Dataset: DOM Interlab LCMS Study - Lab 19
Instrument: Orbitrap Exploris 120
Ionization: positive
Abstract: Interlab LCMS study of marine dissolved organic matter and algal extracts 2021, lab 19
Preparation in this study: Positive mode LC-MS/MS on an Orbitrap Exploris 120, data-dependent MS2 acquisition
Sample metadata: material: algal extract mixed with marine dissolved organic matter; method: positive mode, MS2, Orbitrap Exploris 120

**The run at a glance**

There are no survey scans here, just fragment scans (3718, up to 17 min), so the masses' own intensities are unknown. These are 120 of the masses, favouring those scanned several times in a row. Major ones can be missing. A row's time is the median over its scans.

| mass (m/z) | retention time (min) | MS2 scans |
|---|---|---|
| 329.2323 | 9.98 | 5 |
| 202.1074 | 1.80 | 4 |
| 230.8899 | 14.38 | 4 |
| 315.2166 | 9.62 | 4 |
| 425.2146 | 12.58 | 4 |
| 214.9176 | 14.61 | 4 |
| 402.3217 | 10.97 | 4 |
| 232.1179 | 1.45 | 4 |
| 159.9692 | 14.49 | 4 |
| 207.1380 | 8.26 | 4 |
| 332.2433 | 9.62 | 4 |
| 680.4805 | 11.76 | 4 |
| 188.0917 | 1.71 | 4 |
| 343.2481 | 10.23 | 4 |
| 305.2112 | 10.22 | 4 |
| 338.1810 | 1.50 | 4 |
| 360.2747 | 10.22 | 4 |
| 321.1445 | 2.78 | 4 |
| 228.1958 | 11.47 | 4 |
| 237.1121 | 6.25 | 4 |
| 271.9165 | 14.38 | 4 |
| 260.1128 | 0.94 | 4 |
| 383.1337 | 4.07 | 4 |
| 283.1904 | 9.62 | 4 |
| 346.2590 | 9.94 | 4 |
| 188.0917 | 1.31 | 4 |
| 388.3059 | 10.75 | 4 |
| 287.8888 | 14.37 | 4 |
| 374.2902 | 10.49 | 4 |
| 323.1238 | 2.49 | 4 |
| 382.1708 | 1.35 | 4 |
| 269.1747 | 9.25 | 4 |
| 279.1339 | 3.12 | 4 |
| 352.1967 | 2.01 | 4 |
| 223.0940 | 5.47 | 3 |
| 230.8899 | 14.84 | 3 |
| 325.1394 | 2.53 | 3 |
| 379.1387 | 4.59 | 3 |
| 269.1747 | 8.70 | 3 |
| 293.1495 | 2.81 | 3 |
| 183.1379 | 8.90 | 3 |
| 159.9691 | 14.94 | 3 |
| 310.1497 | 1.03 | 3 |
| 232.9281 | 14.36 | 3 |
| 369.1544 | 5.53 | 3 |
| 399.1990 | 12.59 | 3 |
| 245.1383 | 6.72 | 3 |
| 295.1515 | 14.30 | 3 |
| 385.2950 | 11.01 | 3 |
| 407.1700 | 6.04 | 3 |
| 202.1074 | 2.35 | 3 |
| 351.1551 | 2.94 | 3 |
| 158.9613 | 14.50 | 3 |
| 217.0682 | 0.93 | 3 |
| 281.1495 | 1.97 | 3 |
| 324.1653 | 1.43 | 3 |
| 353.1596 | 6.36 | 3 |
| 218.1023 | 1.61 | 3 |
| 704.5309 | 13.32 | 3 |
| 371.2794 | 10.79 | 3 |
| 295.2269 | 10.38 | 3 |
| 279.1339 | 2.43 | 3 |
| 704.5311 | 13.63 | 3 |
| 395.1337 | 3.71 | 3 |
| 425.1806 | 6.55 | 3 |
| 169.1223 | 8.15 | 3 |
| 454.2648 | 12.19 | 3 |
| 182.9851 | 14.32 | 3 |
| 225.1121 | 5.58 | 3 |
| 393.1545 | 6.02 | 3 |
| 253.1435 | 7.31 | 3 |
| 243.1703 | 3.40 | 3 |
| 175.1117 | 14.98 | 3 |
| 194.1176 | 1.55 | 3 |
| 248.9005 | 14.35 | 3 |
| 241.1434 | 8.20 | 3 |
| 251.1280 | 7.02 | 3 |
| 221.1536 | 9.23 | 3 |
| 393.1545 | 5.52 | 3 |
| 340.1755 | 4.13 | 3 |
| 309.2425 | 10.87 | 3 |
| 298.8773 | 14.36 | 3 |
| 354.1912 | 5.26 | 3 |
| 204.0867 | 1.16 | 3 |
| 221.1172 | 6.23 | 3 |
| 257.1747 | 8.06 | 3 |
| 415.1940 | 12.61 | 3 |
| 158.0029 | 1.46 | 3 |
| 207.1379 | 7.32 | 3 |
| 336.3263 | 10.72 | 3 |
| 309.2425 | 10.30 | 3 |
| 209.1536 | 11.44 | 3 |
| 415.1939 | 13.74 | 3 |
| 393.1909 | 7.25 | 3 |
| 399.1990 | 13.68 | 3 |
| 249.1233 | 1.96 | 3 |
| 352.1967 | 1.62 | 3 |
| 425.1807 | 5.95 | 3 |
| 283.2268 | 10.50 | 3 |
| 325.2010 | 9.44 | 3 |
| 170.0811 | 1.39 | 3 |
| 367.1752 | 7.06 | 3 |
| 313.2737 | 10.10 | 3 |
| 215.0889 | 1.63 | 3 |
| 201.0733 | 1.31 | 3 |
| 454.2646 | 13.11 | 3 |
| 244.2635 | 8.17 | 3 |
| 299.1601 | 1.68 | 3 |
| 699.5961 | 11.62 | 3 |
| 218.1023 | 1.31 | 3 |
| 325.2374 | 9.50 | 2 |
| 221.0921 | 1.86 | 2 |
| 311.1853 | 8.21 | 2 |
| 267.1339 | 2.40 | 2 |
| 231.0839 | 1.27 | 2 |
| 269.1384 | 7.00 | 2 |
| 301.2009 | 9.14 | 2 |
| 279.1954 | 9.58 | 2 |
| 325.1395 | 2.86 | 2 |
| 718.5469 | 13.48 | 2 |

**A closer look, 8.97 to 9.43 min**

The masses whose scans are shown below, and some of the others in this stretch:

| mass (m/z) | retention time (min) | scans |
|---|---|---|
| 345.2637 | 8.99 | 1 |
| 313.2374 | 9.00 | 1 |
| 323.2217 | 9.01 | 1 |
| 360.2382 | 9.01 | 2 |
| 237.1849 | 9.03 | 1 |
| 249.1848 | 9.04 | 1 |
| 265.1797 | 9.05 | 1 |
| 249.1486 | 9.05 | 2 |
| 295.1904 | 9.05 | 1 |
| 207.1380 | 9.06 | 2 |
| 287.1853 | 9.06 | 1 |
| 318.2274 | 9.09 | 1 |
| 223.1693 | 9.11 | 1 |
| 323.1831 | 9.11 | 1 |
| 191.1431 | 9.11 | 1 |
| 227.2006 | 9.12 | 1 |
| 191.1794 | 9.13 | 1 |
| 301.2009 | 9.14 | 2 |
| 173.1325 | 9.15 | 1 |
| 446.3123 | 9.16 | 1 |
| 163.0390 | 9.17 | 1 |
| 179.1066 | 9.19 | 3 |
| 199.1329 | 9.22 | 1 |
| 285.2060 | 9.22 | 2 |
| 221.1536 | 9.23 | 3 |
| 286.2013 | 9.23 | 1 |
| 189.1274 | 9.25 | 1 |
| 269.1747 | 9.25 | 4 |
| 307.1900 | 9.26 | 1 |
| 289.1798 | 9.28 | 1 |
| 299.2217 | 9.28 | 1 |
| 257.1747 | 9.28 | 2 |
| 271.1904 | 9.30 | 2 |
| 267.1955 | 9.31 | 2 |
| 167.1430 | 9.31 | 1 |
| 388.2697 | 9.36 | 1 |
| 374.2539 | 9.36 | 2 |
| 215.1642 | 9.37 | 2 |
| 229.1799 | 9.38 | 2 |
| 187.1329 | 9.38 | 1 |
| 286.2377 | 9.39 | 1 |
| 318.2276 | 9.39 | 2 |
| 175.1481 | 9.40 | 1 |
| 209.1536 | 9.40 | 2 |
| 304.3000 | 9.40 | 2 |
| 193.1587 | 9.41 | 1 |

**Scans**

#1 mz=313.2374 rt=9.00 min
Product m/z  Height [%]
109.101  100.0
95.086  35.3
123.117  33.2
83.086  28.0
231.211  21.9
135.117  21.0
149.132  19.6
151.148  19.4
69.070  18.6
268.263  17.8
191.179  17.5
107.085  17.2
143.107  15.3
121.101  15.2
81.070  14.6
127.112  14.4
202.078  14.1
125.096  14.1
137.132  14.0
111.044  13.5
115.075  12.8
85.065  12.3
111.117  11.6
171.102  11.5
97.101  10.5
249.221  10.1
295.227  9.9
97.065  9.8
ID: Composition C18H33O4+; not identified further.
Peak assignments: 69.070 = C5H9+; 81.070 = C6H9+; 83.086 = C6H11+; 85.065 = C5H9O+; 95.086 = C7H11+; 97.065 = C6H9O+; 97.101 = C7H13+; 107.085 = C8H11+; 109.101 = C8H13+; 111.044 = C6H7O2+; 111.117 = C8H15+; 115.075 = C6H11O2+; 123.117 = C9H15+; 125.096 = C8H13O+; 127.112 = C8H15O+; 135.117 = C10H15+; 137.132 = C10H17+; 143.107 = C8H15O2+; 149.132 = C11H17+; 151.148 = C11H19+; 171.102 = C9H15O3+; 191.179 = C14H23+; 231.211 = C17H27+; 249.221 = C17H29O+; 295.227 = C18H31O3+

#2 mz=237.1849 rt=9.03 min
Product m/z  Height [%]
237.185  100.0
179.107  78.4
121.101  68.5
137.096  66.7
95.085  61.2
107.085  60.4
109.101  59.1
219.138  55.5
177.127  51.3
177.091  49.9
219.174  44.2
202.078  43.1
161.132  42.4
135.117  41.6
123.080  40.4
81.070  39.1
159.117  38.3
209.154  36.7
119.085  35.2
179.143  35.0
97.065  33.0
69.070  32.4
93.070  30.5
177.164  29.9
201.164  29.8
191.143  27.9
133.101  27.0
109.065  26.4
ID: Composition C15H25O2+; not identified further.
Peak assignments: 69.070 = C5H9+; 81.070 = C6H9+; 93.070 = C7H9+; 95.085 = C7H11+; 97.065 = C6H9O+; 107.085 = C8H11+; 109.065 = C7H9O+; 109.101 = C8H13+; 119.085 = C9H11+; 133.101 = C10H13+; 135.117 = C10H15+; 137.096 = C9H13O+; 159.117 = C12H15+; 161.132 = C12H17+; 177.127 = C12H17O+; 177.164 = C13H21+; 179.107 = C11H15O2+; 179.143 = C12H19O+; 191.143 = C13H19O+; 201.164 = C15H21+; 209.154 = C13H21O2+; 219.174 = C15H23O+; 237.185 = C15H25O2+ (precursor)

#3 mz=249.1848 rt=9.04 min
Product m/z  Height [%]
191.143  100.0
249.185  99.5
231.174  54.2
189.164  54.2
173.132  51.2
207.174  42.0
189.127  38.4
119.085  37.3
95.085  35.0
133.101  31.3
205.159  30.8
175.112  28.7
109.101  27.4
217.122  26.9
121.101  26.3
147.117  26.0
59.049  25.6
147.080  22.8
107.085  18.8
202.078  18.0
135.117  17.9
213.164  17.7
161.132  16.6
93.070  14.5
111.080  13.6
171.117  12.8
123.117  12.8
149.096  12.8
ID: Composition C16H25O2+; not identified further.
Peak assignments: 59.049 = C3H7O+; 93.070 = C7H9+; 95.085 = C7H11+; 107.085 = C8H11+; 109.101 = C8H13+; 111.080 = C7H11O+; 119.085 = C9H11+; 123.117 = C9H15+; 133.101 = C10H13+; 135.117 = C10H15+; 147.080 = C10H11O+; 147.117 = C11H15+; 149.096 = C10H13O+; 161.132 = C12H17+; 171.117 = C13H15+; 173.132 = C13H17+; 175.112 = C12H15O+; 189.127 = C13H17O+; 189.164 = C14H21+; 191.143 = C13H19O+; 205.159 = C14H21O+; 207.174 = C14H23O+; 213.164 = C16H21+; 231.174 = C16H23O+; 249.185 = C16H25O2+ (precursor)

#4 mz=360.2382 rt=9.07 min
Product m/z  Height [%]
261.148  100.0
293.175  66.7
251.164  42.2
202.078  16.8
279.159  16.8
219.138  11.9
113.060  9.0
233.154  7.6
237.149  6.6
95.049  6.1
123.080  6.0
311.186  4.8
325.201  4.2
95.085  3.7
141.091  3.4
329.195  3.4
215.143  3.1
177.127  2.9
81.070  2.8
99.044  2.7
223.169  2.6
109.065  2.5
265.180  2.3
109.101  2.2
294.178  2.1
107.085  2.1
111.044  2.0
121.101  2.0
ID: Ion C18H34NO6+, likely [M+NH4]+ of C18H30O6; structure open.
Peak assignments: 95.049 = C6H7O+; 113.060 = C6H9O2+; 233.154 = C15H21O2+; 251.164 = C15H23O3+; 261.148 = C16H21O3+; 279.159 = C16H23O4+; 293.175 = C17H25O4+; 311.186 = C17H27O5+; 325.201 = C18H29O5+

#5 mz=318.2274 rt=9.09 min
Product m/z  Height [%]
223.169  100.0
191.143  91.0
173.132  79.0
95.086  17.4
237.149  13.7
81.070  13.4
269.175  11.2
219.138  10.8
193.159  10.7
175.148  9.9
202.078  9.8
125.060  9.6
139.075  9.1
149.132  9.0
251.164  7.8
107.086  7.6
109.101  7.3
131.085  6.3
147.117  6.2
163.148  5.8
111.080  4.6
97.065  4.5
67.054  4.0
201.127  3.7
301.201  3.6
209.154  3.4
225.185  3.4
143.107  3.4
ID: Composition C16H32NO5+; not identified further.
Peak assignments: 67.054 = C5H7+; 81.070 = C6H9+; 95.086 = C7H11+; 97.065 = C6H9O+; 107.086 = C8H11+; 109.101 = C8H13+; 111.080 = C7H11O+; 125.060 = C7H9O2+; 131.085 = C10H11+; 139.075 = C8H11O2+; 147.117 = C11H15+; 149.132 = C11H17+; 163.148 = C12H19+; 173.132 = C13H17+; 175.148 = C13H19+; 191.143 = C13H19O+; 193.159 = C13H21O+; 219.138 = C14H19O2+; 223.169 = C14H23O2+; 237.149 = C14H21O3+; 251.164 = C15H23O3+; 269.175 = C15H25O4+

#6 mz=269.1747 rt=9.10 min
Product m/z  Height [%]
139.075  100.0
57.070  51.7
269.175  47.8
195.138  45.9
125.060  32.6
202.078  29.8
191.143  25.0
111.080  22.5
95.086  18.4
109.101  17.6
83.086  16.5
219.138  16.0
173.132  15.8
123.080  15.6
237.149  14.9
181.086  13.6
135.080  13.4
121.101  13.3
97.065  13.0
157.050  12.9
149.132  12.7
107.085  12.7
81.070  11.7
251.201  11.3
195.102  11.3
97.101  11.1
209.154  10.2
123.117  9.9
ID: Composition C15H25O4+; not identified further.
Peak assignments: 57.070 = C4H9+; 81.070 = C6H9+; 83.086 = C6H11+; 95.086 = C7H11+; 97.065 = C6H9O+; 97.101 = C7H13+; 107.085 = C8H11+; 109.101 = C8H13+; 111.080 = C7H11O+; 123.117 = C9H15+; 125.060 = C7H9O2+; 135.080 = C9H11O+; 139.075 = C8H11O2+; 149.132 = C11H17+; 157.050 = C7H9O4+; 173.132 = C13H17+; 181.086 = C10H13O3+; 191.143 = C13H19O+; 195.102 = C11H15O3+; 195.138 = C12H19O2+; 209.154 = C13H21O2+; 219.138 = C14H19O2+; 237.149 = C14H21O3+; 269.175 = C15H25O4+ (precursor)

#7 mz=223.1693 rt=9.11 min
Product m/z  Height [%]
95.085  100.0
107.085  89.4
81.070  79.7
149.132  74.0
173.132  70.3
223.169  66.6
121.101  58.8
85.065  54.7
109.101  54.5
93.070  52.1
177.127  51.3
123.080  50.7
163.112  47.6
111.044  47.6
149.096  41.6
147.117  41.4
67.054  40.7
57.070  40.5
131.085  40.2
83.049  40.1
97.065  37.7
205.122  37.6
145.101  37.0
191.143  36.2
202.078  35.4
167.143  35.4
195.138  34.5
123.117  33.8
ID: Composition C14H23O2+; not identified further.
Peak assignments: 57.070 = C4H9+; 67.054 = C5H7+; 81.070 = C6H9+; 83.049 = C5H7O+; 85.065 = C5H9O+; 93.070 = C7H9+; 95.085 = C7H11+; 97.065 = C6H9O+; 107.085 = C8H11+; 109.101 = C8H13+; 111.044 = C6H7O2+; 123.117 = C9H15+; 145.101 = C11H13+; 147.117 = C11H15+; 149.096 = C10H13O+; 149.132 = C11H17+; 163.112 = C11H15O+; 167.143 = C11H19O+; 173.132 = C13H17+; 177.127 = C12H17O+; 191.143 = C13H19O+; 195.138 = C12H19O2+; 223.169 = C14H23O2+ (precursor)

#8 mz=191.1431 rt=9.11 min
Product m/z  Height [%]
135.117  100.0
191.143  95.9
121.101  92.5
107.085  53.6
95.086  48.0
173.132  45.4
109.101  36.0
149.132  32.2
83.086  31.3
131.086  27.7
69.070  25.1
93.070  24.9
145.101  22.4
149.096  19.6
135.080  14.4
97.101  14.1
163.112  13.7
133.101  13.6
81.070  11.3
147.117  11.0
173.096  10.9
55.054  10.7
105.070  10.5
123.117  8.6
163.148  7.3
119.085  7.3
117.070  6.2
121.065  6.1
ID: Composition C13H19O+; not identified further.
Peak assignments: 55.054 = C4H7+; 69.070 = C5H9+; 81.070 = C6H9+; 83.086 = C6H11+; 93.070 = C7H9+; 95.086 = C7H11+; 97.101 = C7H13+; 105.070 = C8H9+; 107.085 = C8H11+; 109.101 = C8H13+; 117.070 = C9H9+; 119.085 = C9H11+; 121.065 = C8H9O+; 123.117 = C9H15+; 131.086 = C10H11+; 133.101 = C10H13+; 135.080 = C9H11O+; 135.117 = C10H15+; 145.101 = C11H13+; 147.117 = C11H15+; 149.096 = C10H13O+; 149.132 = C11H17+; 163.112 = C11H15O+; 163.148 = C12H19+; 173.132 = C13H17+; 191.143 = C13H19O+ (precursor)

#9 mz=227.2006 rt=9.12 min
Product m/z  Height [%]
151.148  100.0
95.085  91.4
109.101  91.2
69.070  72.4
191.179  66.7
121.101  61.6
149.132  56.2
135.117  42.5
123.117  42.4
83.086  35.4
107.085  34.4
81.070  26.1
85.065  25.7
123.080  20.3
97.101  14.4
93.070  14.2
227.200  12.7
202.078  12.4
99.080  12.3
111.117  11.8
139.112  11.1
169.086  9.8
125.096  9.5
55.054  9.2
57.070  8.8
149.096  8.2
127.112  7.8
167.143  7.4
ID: Ion C14H27O2+, likely [M+H]+ of C14H26O2; structure open.
Peak assignments: 55.054 = C4H7+; 57.070 = C4H9+; 69.070 = C5H9+; 81.070 = C6H9+; 83.086 = C6H11+; 85.065 = C5H9O+; 93.070 = C7H9+; 95.085 = C7H11+; 97.101 = C7H13+; 99.080 = C6H11O+; 107.085 = C8H11+; 109.101 = C8H13+; 111.117 = C8H15+; 123.117 = C9H15+; 125.096 = C8H13O+; 127.112 = C8H15O+; 139.112 = C9H15O+; 149.132 = C11H17+; 151.148 = C11H19+; 167.143 = C11H19O+; 191.179 = C14H23+; 227.200 = C14H27O2+ (precursor)

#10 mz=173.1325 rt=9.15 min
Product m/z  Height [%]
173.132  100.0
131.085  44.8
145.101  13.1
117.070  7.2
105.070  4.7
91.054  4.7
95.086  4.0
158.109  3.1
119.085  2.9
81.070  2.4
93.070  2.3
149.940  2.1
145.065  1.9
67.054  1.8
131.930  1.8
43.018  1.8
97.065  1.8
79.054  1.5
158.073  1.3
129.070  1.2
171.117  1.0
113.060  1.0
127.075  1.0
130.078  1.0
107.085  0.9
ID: Composition C13H17+; not identified further.
Peak assignments: 67.054 = C5H7+; 81.070 = C6H9+; 91.054 = C7H7+; 93.070 = C7H9+; 95.086 = C7H11+; 105.070 = C8H9+; 117.070 = C9H9+; 119.085 = C9H11+; 131.085 = C10H11+; 145.101 = C11H13+; 173.132 = C13H17+ (precursor)

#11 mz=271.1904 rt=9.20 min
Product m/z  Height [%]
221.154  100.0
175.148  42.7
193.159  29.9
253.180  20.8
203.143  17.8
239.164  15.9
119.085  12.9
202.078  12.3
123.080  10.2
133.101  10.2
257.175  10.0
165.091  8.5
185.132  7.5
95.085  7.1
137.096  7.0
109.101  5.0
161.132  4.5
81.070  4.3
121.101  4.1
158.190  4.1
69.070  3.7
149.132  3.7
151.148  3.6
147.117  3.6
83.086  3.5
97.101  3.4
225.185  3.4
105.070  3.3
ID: A weak lead: FA 14:2;O2 methyl ester, C15H26O4, [M+H]+.
Peak assignments: 81.070 = C6H9+; 95.085 = C7H11+; 109.101 = C8H13+; 119.085 = C9H11+; 133.101 = C10H13+; 137.096 = C9H13O+; 161.132 = C12H17+; 175.148 = C13H19+; 185.132 = C14H17+; 193.159 = C13H21O+; 203.143 = C14H19O+; 221.154 = C14H21O2+; 239.164 = C14H23O3+; 253.180 = C15H25O3+; 257.175 = C14H25O4+

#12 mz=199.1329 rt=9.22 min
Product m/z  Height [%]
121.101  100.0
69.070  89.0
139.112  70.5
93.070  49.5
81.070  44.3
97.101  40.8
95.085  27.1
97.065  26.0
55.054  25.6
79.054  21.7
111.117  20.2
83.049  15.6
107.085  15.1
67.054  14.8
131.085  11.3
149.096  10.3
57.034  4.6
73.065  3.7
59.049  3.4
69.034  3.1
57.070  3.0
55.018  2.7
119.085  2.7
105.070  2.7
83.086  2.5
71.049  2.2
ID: Composition C11H19O3+; not identified further.
Peak assignments: 55.054 = C4H7+; 57.034 = C3H5O+; 67.054 = C5H7+; 69.070 = C5H9+; 79.054 = C6H7+; 81.070 = C6H9+; 83.049 = C5H7O+; 93.070 = C7H9+; 95.085 = C7H11+; 97.065 = C6H9O+; 97.101 = C7H13+; 107.085 = C8H11+; 111.117 = C8H15+; 131.085 = C10H11+; 139.112 = C9H15O+; 149.096 = C10H13O+

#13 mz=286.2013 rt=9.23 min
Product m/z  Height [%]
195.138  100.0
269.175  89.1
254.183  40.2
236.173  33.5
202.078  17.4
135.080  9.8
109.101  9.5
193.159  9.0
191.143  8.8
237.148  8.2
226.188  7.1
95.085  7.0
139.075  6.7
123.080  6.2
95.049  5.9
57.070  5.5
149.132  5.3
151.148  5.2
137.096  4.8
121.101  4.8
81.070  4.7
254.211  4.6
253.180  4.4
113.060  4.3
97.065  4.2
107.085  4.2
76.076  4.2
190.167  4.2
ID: Ion C15H28NO4+, likely [M+NH4]+ of C15H24O4; structure open.
Peak assignments: 57.070 = C4H9+; 81.070 = C6H9+; 95.049 = C6H7O+; 95.085 = C7H11+; 97.065 = C6H9O+; 107.085 = C8H11+; 109.101 = C8H13+; 113.060 = C6H9O2+; 135.080 = C9H11O+; 137.096 = C9H13O+; 139.075 = C8H11O2+; 149.132 = C11H17+; 151.148 = C11H19+; 191.143 = C13H19O+; 193.159 = C13H21O+; 195.138 = C12H19O2+; 237.148 = C14H21O3+; 269.175 = C15H25O4+

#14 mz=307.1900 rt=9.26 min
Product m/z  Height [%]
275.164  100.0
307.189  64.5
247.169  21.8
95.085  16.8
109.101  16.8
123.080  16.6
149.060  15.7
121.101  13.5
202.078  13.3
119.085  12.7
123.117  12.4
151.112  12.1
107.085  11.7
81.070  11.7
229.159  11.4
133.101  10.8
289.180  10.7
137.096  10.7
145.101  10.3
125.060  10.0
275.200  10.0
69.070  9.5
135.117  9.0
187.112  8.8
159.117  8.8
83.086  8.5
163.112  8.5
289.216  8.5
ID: Composition C18H27O4+; not identified further.
Peak assignments: 69.070 = C5H9+; 81.070 = C6H9+; 83.086 = C6H11+; 95.085 = C7H11+; 107.085 = C8H11+; 109.101 = C8H13+; 119.085 = C9H11+; 123.117 = C9H15+; 125.060 = C7H9O2+; 133.101 = C10H13+; 135.117 = C10H15+; 137.096 = C9H13O+; 145.101 = C11H13+; 149.060 = C9H9O2+; 151.112 = C10H15O+; 159.117 = C12H15+; 163.112 = C11H15O+; 187.112 = C13H15O+; 229.159 = C16H21O+; 247.169 = C16H23O2+; 275.164 = C17H23O3+; 289.180 = C18H25O3+; 307.189 = C18H27O4+ (precursor)

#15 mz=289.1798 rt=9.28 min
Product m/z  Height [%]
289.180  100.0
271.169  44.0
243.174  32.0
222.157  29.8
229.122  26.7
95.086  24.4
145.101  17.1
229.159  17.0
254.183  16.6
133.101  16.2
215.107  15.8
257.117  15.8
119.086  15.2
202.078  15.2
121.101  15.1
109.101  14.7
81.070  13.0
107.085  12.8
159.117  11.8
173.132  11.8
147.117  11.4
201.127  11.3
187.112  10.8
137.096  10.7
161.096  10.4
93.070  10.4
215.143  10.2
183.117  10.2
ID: Composition C18H25O3+; not identified further.
Peak assignments: 81.070 = C6H9+; 93.070 = C7H9+; 95.086 = C7H11+; 107.085 = C8H11+; 109.101 = C8H13+; 119.086 = C9H11+; 133.101 = C10H13+; 137.096 = C9H13O+; 145.101 = C11H13+; 147.117 = C11H15+; 159.117 = C12H15+; 161.096 = C11H13O+; 173.132 = C13H17+; 183.117 = C14H15+; 187.112 = C13H15O+; 201.127 = C14H17O+; 215.107 = C14H15O2+; 215.143 = C15H19O+; 229.122 = C15H17O2+; 229.159 = C16H21O+; 243.174 = C17H23O+; 271.169 = C18H23O2+; 289.180 = C18H25O3+ (precursor)

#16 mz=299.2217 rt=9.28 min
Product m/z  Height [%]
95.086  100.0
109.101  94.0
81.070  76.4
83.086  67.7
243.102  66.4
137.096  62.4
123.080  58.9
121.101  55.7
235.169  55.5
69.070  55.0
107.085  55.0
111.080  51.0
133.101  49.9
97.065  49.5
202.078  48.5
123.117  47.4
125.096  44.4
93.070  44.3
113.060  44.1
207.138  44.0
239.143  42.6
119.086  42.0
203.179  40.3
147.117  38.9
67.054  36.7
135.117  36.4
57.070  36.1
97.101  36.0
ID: Ion C17H31O4+, likely [M+H]+ of C17H30O4; structure open.
Peak assignments: 57.070 = C4H9+; 67.054 = C5H7+; 69.070 = C5H9+; 81.070 = C6H9+; 83.086 = C6H11+; 93.070 = C7H9+; 95.086 = C7H11+; 97.065 = C6H9O+; 97.101 = C7H13+; 107.085 = C8H11+; 109.101 = C8H13+; 111.080 = C7H11O+; 113.060 = C6H9O2+; 119.086 = C9H11+; 123.117 = C9H15+; 125.096 = C8H13O+; 133.101 = C10H13+; 135.117 = C10H15+; 137.096 = C9H13O+; 147.117 = C11H15+; 203.179 = C15H23+; 235.169 = C15H23O2+

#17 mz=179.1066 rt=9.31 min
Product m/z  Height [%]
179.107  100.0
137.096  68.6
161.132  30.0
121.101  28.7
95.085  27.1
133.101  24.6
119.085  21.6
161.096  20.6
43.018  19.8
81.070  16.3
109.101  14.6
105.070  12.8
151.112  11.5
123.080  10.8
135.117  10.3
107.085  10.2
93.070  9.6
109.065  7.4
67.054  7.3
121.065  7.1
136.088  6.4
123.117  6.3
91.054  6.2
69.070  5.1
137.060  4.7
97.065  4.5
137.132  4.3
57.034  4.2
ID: Ion C11H15O2+, likely [M+H]+ of C11H14O2; structure open. Likely class: Organooxygen compounds.
Possible structures for C11H14O2 [M+H]+ (probability): 0.16 3-acetyl-2,4,4-trimethylcyclohexa-2,5-dien-1-one, CC(=O)C1=C(C)C(=O)C=CC1(C)C; 0.10 2,6-dimethyl-6-(2-oxopropyl)cyclohexa-2,4-dien-1-one, CC(=O)CC1(C)C=CC=C(C)C1=O; 0.07 5-acetyl-4,6,6-trimethylcyclohexa-2,4-dien-1-one, CC(=O)C1=C(C)C=CC(=O)C1(C)C; 0.67 not listed
Peak assignments: 43.018 = C2H3O+; 57.034 = C3H5O+; 67.054 = C5H7+; 69.070 = C5H9+; 81.070 = C6H9+; 91.054 = C7H7+; 93.070 = C7H9+; 95.085 = C7H11+; 97.065 = C6H9O+; 105.070 = C8H9+; 107.085 = C8H11+; 109.065 = C7H9O+; 109.101 = C8H13+; 119.085 = C9H11+; 121.065 = C8H9O+; 123.117 = C9H15+; 133.101 = C10H13+; 135.117 = C10H15+; 137.060 = C8H9O2+; 137.096 = C9H13O+; 151.112 = C10H15O+; 161.096 = C11H13O+; 179.107 = C11H15O2+ (precursor)

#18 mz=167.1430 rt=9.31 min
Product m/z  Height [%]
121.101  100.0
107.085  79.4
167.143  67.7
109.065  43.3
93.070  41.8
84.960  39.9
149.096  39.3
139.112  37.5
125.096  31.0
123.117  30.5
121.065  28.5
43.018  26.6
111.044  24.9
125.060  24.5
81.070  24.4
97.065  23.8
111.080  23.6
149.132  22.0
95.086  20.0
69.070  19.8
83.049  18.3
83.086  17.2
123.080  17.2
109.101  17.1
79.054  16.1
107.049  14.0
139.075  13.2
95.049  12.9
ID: Composition C11H19O+; not identified further.
Peak assignments: 43.018 = C2H3O+; 69.070 = C5H9+; 79.054 = C6H7+; 81.070 = C6H9+; 83.049 = C5H7O+; 83.086 = C6H11+; 93.070 = C7H9+; 95.049 = C6H7O+; 95.086 = C7H11+; 97.065 = C6H9O+; 107.085 = C8H11+; 109.065 = C7H9O+; 109.101 = C8H13+; 111.080 = C7H11O+; 123.117 = C9H15+; 125.096 = C8H13O+; 139.112 = C9H15O+; 149.132 = C11H17+; 167.143 = C11H19O+ (precursor)

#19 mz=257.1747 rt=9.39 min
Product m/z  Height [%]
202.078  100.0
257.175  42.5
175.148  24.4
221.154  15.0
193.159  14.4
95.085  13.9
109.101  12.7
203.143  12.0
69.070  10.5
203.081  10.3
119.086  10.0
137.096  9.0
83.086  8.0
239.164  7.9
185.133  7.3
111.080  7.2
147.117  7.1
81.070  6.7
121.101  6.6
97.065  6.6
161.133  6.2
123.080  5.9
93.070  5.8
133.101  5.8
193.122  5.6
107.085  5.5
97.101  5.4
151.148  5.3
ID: Ion C14H25O4+, likely [M+H]+ of C14H24O4; structure open.

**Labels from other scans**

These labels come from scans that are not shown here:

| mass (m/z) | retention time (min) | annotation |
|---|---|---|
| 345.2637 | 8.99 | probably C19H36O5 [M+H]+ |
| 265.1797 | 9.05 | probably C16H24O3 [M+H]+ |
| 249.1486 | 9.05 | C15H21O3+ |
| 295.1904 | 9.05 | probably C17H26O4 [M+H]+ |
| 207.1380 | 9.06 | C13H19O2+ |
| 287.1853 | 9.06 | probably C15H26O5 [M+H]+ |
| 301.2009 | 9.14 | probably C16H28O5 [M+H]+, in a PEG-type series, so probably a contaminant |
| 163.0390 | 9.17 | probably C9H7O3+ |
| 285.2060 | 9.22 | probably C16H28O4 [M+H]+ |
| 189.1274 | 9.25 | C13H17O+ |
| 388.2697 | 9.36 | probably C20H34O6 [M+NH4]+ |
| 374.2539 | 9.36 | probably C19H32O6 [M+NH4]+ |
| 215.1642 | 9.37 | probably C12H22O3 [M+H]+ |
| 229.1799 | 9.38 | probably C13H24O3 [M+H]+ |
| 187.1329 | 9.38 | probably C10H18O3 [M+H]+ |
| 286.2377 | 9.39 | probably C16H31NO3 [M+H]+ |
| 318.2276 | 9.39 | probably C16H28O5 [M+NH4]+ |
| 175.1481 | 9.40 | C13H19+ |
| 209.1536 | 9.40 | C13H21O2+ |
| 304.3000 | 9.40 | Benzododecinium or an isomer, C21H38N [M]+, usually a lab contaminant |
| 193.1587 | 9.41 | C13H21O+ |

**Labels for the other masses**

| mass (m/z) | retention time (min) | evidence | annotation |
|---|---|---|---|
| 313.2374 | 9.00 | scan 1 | C18H33O4+ |
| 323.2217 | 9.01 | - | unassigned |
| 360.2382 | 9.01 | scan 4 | probably C18H30O6 [M+NH4]+ |
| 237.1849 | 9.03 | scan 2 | C15H25O2+ |
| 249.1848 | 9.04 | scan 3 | C16H25O2+ |
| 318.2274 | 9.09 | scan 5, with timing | probably [M+NH4]+ of the molecule that gives 301.2009 (C16H28O5), in a PEG-type series, so probably a contaminant |
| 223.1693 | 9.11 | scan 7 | C14H23O2+, in a PEG-type series, so probably a contaminant |
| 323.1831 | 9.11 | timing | probably [M+Na]+ of the molecule that gives 301.2009 (C16H28O5), in a PEG-type series, so probably a contaminant |
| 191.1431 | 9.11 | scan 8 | C13H19O+ |
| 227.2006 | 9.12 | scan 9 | probably C14H26O2 [M+H]+ |
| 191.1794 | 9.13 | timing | probably [M+H-2H2O]+ of the molecule that gives 227.2006 (C14H26O2) |
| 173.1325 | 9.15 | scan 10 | C13H17+ |
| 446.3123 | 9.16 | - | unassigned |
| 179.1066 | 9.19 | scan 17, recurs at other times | probably C11H14O2 [M+H]+ (perhaps background, or a peak's tail) |
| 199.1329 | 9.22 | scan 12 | C11H19O3+ |
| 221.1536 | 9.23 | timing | probably [M+H-2H2O]+ of the molecule that gives 257.1747 (C14H24O4), in a PEG-type series, so probably a contaminant |
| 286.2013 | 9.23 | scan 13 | probably C15H24O4 [M+NH4]+ |
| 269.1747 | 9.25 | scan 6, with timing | probably [M+H]+ of the molecule that gives 286.2013 (C15H24O4) |
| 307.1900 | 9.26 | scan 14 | C18H27O4+ |
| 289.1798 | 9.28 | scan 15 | C18H25O3+ |
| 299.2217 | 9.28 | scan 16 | probably C17H30O4 [M+H]+ |
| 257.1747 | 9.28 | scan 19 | probably C14H24O4 [M+H]+, in a PEG-type series, so probably a contaminant |
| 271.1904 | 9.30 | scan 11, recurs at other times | tentatively FA 14:2;O2 methyl ester, C15H26O4 [M+H]+ (perhaps background, or a peak's tail) |
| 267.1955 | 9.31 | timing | probably [M+H-H2O]+ of the molecule that gives 285.2060 (C16H28O4) |
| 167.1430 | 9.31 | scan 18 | C11H19O+ |

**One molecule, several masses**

- At 9.12 min, 2 masses probably come from one molecule, C14H26O2: 227.2006 [M+H]+ and 191.1794 [M+H-2H2O]+.
- At 9.14 min, 3 masses probably come from one molecule, C16H28O5, in a PEG-type series, so probably a contaminant: 301.2009 [M+H]+, 323.1831 [M+Na]+ and 318.2274 [M+NH4]+.
- At 9.22 min, 2 masses probably come from one molecule, C16H28O4: 285.2060 [M+H]+ and 267.1955 [M+H-H2O]+.
- At 9.23 min, 2 masses probably come from one molecule, C15H24O4: 286.2013 [M+NH4]+ and 269.1747 [M+H]+.
- At 9.28 min, 2 masses probably come from one molecule, C14H24O4, in a PEG-type series, so probably a contaminant: 257.1747 [M+H]+ and 221.1536 [M+H-2H2O]+.